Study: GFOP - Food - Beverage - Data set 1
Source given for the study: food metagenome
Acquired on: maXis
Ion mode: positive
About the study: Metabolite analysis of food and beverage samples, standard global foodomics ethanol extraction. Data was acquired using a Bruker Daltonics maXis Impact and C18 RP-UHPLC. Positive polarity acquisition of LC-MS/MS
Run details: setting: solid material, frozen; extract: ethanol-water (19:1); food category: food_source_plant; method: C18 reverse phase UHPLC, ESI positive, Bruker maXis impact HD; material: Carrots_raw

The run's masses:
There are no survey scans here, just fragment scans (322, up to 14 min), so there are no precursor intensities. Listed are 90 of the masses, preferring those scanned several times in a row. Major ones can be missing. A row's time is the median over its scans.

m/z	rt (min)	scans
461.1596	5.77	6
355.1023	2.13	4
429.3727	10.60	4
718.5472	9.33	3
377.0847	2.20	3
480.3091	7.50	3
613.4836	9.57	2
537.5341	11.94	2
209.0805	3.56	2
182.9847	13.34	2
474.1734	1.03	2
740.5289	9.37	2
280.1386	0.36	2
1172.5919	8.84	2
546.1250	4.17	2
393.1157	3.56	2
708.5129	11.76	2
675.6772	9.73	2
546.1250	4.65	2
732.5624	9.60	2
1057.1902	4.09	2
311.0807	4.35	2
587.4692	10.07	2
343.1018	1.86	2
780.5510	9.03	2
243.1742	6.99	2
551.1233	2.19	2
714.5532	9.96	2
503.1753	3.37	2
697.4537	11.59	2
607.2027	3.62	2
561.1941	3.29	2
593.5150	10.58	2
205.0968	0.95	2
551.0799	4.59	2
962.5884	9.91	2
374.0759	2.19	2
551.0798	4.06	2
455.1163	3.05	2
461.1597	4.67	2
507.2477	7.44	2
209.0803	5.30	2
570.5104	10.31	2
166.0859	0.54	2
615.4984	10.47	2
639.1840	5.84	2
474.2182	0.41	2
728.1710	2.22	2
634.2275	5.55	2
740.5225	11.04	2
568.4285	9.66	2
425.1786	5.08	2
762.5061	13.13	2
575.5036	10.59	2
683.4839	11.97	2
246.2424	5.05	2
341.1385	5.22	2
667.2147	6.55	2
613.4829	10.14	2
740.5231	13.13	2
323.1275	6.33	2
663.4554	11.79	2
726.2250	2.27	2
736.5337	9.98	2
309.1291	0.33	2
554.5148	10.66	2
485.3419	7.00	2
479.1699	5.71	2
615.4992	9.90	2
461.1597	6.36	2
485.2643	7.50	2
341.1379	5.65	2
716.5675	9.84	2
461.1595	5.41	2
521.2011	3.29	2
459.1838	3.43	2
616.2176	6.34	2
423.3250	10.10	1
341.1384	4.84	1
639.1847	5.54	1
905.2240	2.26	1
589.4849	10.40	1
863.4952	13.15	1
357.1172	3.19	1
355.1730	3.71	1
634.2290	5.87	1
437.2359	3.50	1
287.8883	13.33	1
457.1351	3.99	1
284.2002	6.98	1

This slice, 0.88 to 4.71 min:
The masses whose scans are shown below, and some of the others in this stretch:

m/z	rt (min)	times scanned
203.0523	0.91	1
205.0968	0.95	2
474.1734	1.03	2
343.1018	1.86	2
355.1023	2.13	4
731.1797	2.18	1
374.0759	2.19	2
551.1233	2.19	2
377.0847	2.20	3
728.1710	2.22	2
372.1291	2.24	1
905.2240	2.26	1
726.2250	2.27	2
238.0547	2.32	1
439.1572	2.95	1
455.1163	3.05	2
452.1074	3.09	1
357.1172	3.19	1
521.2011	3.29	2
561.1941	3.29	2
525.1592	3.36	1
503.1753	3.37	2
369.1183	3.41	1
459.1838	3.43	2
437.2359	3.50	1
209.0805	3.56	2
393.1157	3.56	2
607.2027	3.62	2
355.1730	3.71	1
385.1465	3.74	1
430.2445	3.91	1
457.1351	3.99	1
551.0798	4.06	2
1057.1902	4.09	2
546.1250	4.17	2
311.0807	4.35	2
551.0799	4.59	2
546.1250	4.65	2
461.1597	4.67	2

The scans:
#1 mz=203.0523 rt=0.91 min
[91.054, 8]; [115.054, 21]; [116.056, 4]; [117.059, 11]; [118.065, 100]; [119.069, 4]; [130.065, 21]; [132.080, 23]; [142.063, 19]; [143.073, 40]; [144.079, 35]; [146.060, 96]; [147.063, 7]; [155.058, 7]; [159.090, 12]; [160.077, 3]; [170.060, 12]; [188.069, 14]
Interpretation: Small ions: 130.065 C9H8N+, 115.054 C9H7+, 91.054 C7H7+.

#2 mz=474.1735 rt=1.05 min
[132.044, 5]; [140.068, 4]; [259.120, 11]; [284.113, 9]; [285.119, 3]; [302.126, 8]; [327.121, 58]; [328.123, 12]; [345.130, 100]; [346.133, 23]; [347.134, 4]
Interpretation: Likely Folinic acid, Nc1nc(=O)c2c([nH]1)NCC(CNc1ccc(C(=O)NC(CCC(=O)O)C(=O)O)cc1)N2C=O (C20H23N7O7, [M+H]+). Confidence 0.75.
Assigned peaks:
  132.044 = C8H6NO+
  345.130 = C15H17N6O4+
Chance of each structure for C20H23N7O7 [M+H]+:
  75% Folinic acid, Nc1nc(=O)c2c([nH]1)NCC(CNc1ccc(C(=O)NC(CCC(=O)O)C(=O)O)cc1)N2C=O
  5% CN1C(=O)c2nc(N)nc(=O)n2CC1CNc1ccc(C(=O)NC(CCC(=O)O)C(=O)O)cc1
  3% 10-Formyltetrahydrofolate, Nc1nc2c(c(=O)[nH]1)NC(CN(C=O)c1ccc(C(=O)NC(CCC(=O)O)C(=O)O)cc1)CN2
  17% none of these

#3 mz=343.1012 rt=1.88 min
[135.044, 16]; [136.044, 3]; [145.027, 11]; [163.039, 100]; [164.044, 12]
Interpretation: Likely Caffeic acid hexoside, O=C(C=Cc1ccc(O)c(O)c1)OC1OC(CO)C(O)C(O)C1O or a close isomer (C15H18O9, [M+H]+). Confidence 0.80.
Assigned peaks:
  135.044 = C8H7O2+
  145.027 = C9H5O2+
  163.039 = C9H7O3+
Chance of each structure for C15H18O9 [M+H]+:
  39% Caffeic acid hexoside, O=C(C=Cc1ccc(O)c(O)c1)OC1OC(CO)C(O)C(O)C1O
  4% Caffeic acid 3-glucoside, O=C(O)C=Cc1ccc(O)c(OC2OC(CO)C(O)C(O)C2O)c1
  57% none of these

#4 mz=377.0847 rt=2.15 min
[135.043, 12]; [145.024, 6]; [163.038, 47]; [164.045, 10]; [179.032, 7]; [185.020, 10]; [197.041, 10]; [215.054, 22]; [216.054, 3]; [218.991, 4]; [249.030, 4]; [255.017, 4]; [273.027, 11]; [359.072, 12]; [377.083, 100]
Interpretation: [M+Na]+ of C16H18O9. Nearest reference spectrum Chlorogenic Acid, OC1CC(O)(C(=O)O)CC(OC(=O)C=Cc2ccc(O)c(O)c2)C1O; the fit is partial, so an isomer is as likely. The isomer Cryptochlorogenic acid (O=C(C=Cc1ccc(O)c(O)c1)OC1C(O)CC(O)(C(=O)O)CC1O) fits about as well.
Assigned peaks:
  135.043 = C8H7O2+
  145.024 = C7H6NaO2+
  163.038 = C9H7O3+
  179.032 = C9H7O4+
  185.020 = C9H6NaO3+
  197.041 = C7H10NaO5+
  215.054 = C9H11O6+
  377.083 = C16H18NaO9+ (precursor)

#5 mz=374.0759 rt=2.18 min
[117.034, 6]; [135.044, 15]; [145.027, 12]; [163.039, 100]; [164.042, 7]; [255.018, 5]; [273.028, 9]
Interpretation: Unknown.

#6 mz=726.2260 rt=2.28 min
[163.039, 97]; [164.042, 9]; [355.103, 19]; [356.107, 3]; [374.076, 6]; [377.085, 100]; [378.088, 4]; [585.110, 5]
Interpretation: Comes out with scan 4, and the two masses fit one molecule, C16H18O9, as [M+Na]+ there and [2M+NH4]+ here. Tentatively Chlorogenic Acid, O=C(C=Cc1ccc(O)c(O)c1)OC1CC(O)(C(=O)O)CC(O)C1O (C16H18O9, [2M+NH4]+). Another ion of the same compound would help confirm this. Confidence 0.65.
Assigned peaks:
  163.039 = C9H7O3+
  355.103 = C16H19O9+
  377.085 = C18H17O9+
  585.110 = C24H25O17+

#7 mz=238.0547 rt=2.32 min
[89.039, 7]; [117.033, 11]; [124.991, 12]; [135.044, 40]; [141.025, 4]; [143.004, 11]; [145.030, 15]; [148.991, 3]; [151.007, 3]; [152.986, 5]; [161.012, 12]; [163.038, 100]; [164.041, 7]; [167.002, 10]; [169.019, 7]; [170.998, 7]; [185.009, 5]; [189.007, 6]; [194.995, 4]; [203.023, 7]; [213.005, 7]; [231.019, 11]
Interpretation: Probably not a sample metabolite as such: calcium adduct ion, CaC7H18O4S+. Confidence 0.79.

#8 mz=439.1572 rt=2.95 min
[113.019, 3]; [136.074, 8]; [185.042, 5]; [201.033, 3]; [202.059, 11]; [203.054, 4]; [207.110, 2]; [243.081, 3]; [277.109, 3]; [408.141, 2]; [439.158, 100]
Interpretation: C19H28NaO10+; most likely C19H28O10 as [M+Na]+. No structure assigned. A better scan would help confirm this. Confidence 0.90.
Assigned peaks:
  185.042 = C6H10NaO5+
  202.059 = C10H11NaO3+•
  203.054 = C8H11O6+
  439.158 = C19H28NaO10+ (precursor)
Chance of each structure for C19H28O10 [M+Na]+:
  31% COc1cc(C=CCO)ccc1OC(CO)COC1OC(CO)C(O)C(O)C1O
  69% none of these

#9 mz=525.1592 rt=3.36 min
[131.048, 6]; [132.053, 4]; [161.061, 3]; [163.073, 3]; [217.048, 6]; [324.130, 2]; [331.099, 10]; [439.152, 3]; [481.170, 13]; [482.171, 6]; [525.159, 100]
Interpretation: Ion formula C22H30NaO13+; adduct and structure open. Another ion of the same compound would help confirm this.

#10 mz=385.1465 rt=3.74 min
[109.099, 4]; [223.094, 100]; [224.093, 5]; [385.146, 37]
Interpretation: Best ion formula, uncertain: C16H26NaO9+. A better scan would help confirm this. Confidence 0.90.
Assigned peaks:
  223.094 = C10H16NaO4+
  385.146 = C16H26NaO9+ (precursor)

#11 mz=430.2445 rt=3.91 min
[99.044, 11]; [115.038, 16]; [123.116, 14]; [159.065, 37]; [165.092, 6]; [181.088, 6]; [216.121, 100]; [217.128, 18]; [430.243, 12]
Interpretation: Likely COC(=O)CCC(=O)OCCN1C(C)(C)CC(OC(=O)CCC(=O)OC)CC1(C)C (C21H35NO8, [M+H]+). Confidence 0.77.
Assigned peaks:
  99.044 = C5H7O2+
  115.038 = C5H7O3+ (piece *C(=O)CCC(=O)OC)
  123.116 = C9H15+
  159.065 = C7H11O4+ (piece *CCOC(=O)CCC(=O)OC)
  165.092 = C10H13O2+
  216.121 = C10H18NO4+
  430.243 = C21H36NO8+ (precursor)
Chance of each structure for C21H35NO8 [M+H]+:
  77% COC(=O)CCC(=O)OCCN1C(C)(C)CC(OC(=O)CCC(=O)OC)CC1(C)C
  23% none of these

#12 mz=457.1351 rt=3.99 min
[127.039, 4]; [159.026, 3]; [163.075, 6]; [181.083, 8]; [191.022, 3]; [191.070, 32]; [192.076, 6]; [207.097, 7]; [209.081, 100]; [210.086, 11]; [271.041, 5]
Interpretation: Best ion formula, uncertain: C20H25O12+. Confidence 0.76.
Assigned peaks:
  163.075 = C10H11O2+
  191.070 = C11H11O3+
  209.081 = C11H13O4+

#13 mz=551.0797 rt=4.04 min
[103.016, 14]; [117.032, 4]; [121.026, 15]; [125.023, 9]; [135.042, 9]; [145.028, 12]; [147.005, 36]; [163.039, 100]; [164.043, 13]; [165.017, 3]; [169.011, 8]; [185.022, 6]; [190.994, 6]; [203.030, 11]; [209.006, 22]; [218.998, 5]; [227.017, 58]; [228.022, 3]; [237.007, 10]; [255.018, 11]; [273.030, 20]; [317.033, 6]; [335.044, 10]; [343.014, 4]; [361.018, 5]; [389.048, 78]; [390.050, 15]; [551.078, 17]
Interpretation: [M+Na]+ of C25H20O13; a weak lead is O=C(C=Cc1ccc(O)c(O)c1)OC1C=C(C(=O)O)OC(C(=O)O)C1OC(=O)C=Cc1ccc(O)c(O)c1 or something close to it. Confidence 0.62.
Assigned peaks:
  103.016 = C5H4NaO+
  121.026 = C5H6NaO2+
  125.023 = C6H5O3+
  135.042 = C6H8NaO2+
  145.028 = C9H5O2+
  147.005 = C6H4NaO3+
  163.039 = C9H7O3+
  169.011 = C5H6NaO5+
  190.994 = C7H4NaO5+
  203.030 = C9H8NaO4+
  209.006 = C7H6NaO6+
  551.078 = C25H20NaO13+ (precursor)
Chance of each structure for C25H20O13 [M+Na]+:
  27% O=C(C=Cc1ccc(O)c(O)c1)OC1C=C(C(=O)O)OC(C(=O)O)C1OC(=O)C=Cc1ccc(O)c(O)c1
  9% O=C(O)C=C(OC(=O)C=Cc1ccc(O)c(O)c1)C(C=C(O)C(=O)O)OC(=O)C=Cc1ccc(O)c(O)c1 (in silico)
  64% none of these

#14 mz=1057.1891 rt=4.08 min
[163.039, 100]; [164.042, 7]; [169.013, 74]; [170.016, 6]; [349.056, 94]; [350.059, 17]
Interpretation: Appears at about the same time as scan 13, and the two masses fit one molecule, C25H20O13, as [M+Na]+ there and [2M+H]+ here. [2M+H]+ of C25H20O13; a weak lead is O=C(C=Cc1ccc(O)c(O)c1)OC1C=C(C(=O)O)OC(C(=O)O)C1OC(=O)C=Cc1ccc(O)c(O)c1 or something close to it. Another ion of the same compound would help confirm this. Confidence 0.57.
Assigned peaks:
  163.039 = C9H7O3+
  169.013 = C7H5O5+
  349.056 = C16H13O9+

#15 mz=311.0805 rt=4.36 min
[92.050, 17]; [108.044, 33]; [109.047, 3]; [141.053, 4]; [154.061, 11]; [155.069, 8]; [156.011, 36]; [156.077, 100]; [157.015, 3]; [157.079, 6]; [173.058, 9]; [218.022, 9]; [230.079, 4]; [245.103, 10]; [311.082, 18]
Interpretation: Likely Sulfadimethoxine, COc1cc(NS(=O)(=O)c2ccc(N)cc2)nc(OC)n1 (C12H14N4O4S, [M+H]+). Confidence 0.79.
Assigned peaks:
  92.050 = C6H6N+ (piece *c1ccc(N)cc1)
  108.044 = C6H6NO+
  154.061 = C6H8N3O2+ (piece *Nc1cc(OC)nc(OC)n1)
  155.069 = C8H11O3+
  156.011 = C6H6NO2S+ (piece *S(=O)(=O)c1ccc(N)cc1)
  156.077 = C6H10N3O2+ (piece *Nc1cc(OC)nc(OC)n1)
  218.022 = C6H8N3O4S+ (piece *S(=O)(=O)Nc1cc(OC)nc(OC)n1)
  245.103 = C12H13N4O2+ loss of H2O2S
  311.082 = C12H15N4O4S+ (precursor)
Chance of each structure for C12H14N4O4S [M+H]+:
  79% Sulfadimethoxine, COc1cc(NS(=O)(=O)c2ccc(N)cc2)nc(OC)n1
  9% sulphamoprine, COc1cc(OC)nc(NS(=O)(=O)c2ccc(N)cc2)n1
  5% Sulfadoxine, COc1ncnc(NS(=O)(=O)c2ccc(N)cc2)c1OC
  7% none of these

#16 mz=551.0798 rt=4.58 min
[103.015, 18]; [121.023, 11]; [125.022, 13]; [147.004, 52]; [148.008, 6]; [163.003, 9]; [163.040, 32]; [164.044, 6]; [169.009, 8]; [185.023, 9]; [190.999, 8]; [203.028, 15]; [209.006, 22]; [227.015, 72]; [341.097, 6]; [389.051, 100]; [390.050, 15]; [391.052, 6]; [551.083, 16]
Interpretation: [M+Na]+ of C25H20O13; a weak lead is O=C(C=Cc1ccc(O)c(O)c1)OC1C=C(C(=O)O)OC(C(=O)O)C1OC(=O)C=Cc1ccc(O)c(O)c1 or something close to it. Confidence 0.64.
Assigned peaks:
  103.015 = C5H4NaO+
  147.004 = C6H4NaO3+
  163.040 = C9H7O3+
  169.009 = C5H6NaO5+
  227.015 = C7H8NaO7+
  389.051 = C18H13O10+
  551.083 = C25H20NaO13+ (precursor)
Chance of each structure for C25H20O13 [M+Na]+:
  27% O=C(C=Cc1ccc(O)c(O)c1)OC1C=C(C(=O)O)OC(C(=O)O)C1OC(=O)C=Cc1ccc(O)c(O)c1
  9% O=C(O)C=C(OC(=O)C=Cc1ccc(O)c(O)c1)C(C=C(O)C(=O)O)OC(=O)C=Cc1ccc(O)c(O)c1 (in silico)
  64% none of these

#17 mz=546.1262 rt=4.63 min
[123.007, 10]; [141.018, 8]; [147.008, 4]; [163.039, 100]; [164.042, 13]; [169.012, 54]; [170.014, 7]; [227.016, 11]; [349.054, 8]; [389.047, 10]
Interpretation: Comes out with scan 16, and the two masses fit one molecule, C25H20O13, as [M+Na]+ there and [M+NH4]+ here. Without that clue: Putatively 3,4-bis[[(E)-3-(3,4-dihydroxyphenyl)prop-2-enoyl]oxy]-3,4-dihydro-2H-pyran-2,6-dicarboxylic acid (C25H20O13, [M+NH4]+): O=C(C=Cc1ccc(O)c(O)c1)OC1C=C(C(=O)O)OC(C(=O)O)C1OC(=O)C=Cc1ccc(O)c(O)c1.
Assigned peaks:
  141.018 = C6H5O4+
  163.039 = C9H7O3+ caffeoyl acylium
  169.012 = C7H5O5+
  349.054 = C16H13O9+

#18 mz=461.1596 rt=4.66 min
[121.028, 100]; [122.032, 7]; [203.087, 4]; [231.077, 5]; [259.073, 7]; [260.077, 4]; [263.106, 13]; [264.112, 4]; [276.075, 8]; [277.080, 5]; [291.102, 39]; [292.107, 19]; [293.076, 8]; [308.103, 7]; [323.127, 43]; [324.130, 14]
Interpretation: C27H25O7+; most likely C27H24O7 as [M+H]+. No structure assigned. Confidence 0.82.
Assigned peaks:
  121.028 = C7H5O2+
  259.073 = C18H11O2+
  263.106 = C18H15O2+
  291.102 = C19H15O3+
  323.127 = C20H19O4+

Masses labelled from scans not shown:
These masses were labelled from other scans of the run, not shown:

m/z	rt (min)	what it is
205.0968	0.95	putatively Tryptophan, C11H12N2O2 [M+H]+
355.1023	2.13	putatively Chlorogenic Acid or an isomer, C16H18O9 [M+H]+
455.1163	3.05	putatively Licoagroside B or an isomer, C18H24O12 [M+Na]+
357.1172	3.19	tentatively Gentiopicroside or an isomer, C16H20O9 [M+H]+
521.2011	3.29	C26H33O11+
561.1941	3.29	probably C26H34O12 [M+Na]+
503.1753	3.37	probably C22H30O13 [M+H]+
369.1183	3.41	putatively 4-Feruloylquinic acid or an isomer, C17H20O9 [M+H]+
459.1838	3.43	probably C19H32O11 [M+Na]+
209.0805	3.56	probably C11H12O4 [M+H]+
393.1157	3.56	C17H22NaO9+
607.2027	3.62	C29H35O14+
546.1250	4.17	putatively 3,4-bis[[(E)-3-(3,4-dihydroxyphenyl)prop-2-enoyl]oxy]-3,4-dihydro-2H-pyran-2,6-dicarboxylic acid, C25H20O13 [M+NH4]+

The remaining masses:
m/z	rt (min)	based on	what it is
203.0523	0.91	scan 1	no label
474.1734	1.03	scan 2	likely Folinic acid, C20H23N7O7 [M+H]+
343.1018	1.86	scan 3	likely Caffeic acid hexoside or an isomer, C15H18O9 [M+H]+
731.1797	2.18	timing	probably [2M+Na]+ of the molecule that gives 355.1023 (putatively Chlorogenic Acid or an isomer)
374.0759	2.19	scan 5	no label
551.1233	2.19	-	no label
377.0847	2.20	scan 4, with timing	probably [M+Na]+ of the molecule that gives 355.1023 (putatively Chlorogenic Acid or an isomer)
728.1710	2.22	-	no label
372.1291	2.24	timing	probably [M+NH4]+ of the molecule that gives 726.2250 (tentatively Chlorogenic Acid)
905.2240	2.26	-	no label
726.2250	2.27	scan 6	tentatively Chlorogenic Acid, C16H18O9 [2M+NH4]+
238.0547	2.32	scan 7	probably a calcium adduct ion
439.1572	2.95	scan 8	probably C19H28O10 [M+Na]+
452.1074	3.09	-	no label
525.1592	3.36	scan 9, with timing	probably [M+Na]+ of the molecule that gives 503.1753 (C22H30O13)
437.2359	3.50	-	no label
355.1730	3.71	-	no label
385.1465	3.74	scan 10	tentatively C16H26NaO9+
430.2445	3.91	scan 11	likely COC(=O)CCC(=O)OCCN1C(C)(C)CC(OC(=O)CCC(=O)OC)CC1(C)C, C21H35NO8 [M+H]+, usually a lab contaminant
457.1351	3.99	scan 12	tentatively C20H25O12+
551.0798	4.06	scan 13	tentatively O=C(C=Cc1ccc(O)c(O)c1)OC1C=C(C(=O)O)OC(C(=O)O)C1OC(=O)C=Cc1ccc(O)c(O)c1 or an isomer, C25H20O13 [M+Na]+
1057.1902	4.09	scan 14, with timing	tentatively O=C(C=Cc1ccc(O)c(O)c1)OC1C=C(C(=O)O)OC(C(=O)O)C1OC(=O)C=Cc1ccc(O)c(O)c1 or an isomer, C25H20O13 [2M+H]+, though it may just be [2M+H]+ of the molecule that gives 546.1250 (C25H20O13)
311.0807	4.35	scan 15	likely Sulfadimethoxine, C12H14N4O4S [M+H]+, often an added standard
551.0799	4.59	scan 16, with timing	tentatively O=C(C=Cc1ccc(O)c(O)c1)OC1C=C(C(=O)O)OC(C(=O)O)C1OC(=O)C=Cc1ccc(O)c(O)c1 or an isomer, C25H20O13 [M+Na]+, though it may just be [M+Na]+ of the molecule that gives 546.1250 (C25H20O13)
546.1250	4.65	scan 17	putatively 3,4-bis[[(E)-3-(3,4-dihydroxyphenyl)prop-2-enoyl]oxy]-3,4-dihydro-2H-pyran-2,6-dicarboxylic acid, C25H20O13 [M+NH4]+
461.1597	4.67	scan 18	probably C27H24O7 [M+H]+

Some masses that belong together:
- At 2.13 min, 3 masses probably come from one molecule, putatively Chlorogenic Acid or an isomer (C16H18O9): 355.1023 [M+H]+, 377.0847 [M+Na]+ and 731.1797 [2M+Na]+.
- At 2.27 min, 2 masses probably come from one molecule, tentatively Chlorogenic Acid (C16H18O9): 726.2250 [2M+NH4]+ and 372.1291 [M+NH4]+.
- At 3.37 min, 2 masses probably come from one molecule, C22H30O13: 503.1753 [M+H]+ and 525.1592 [M+Na]+.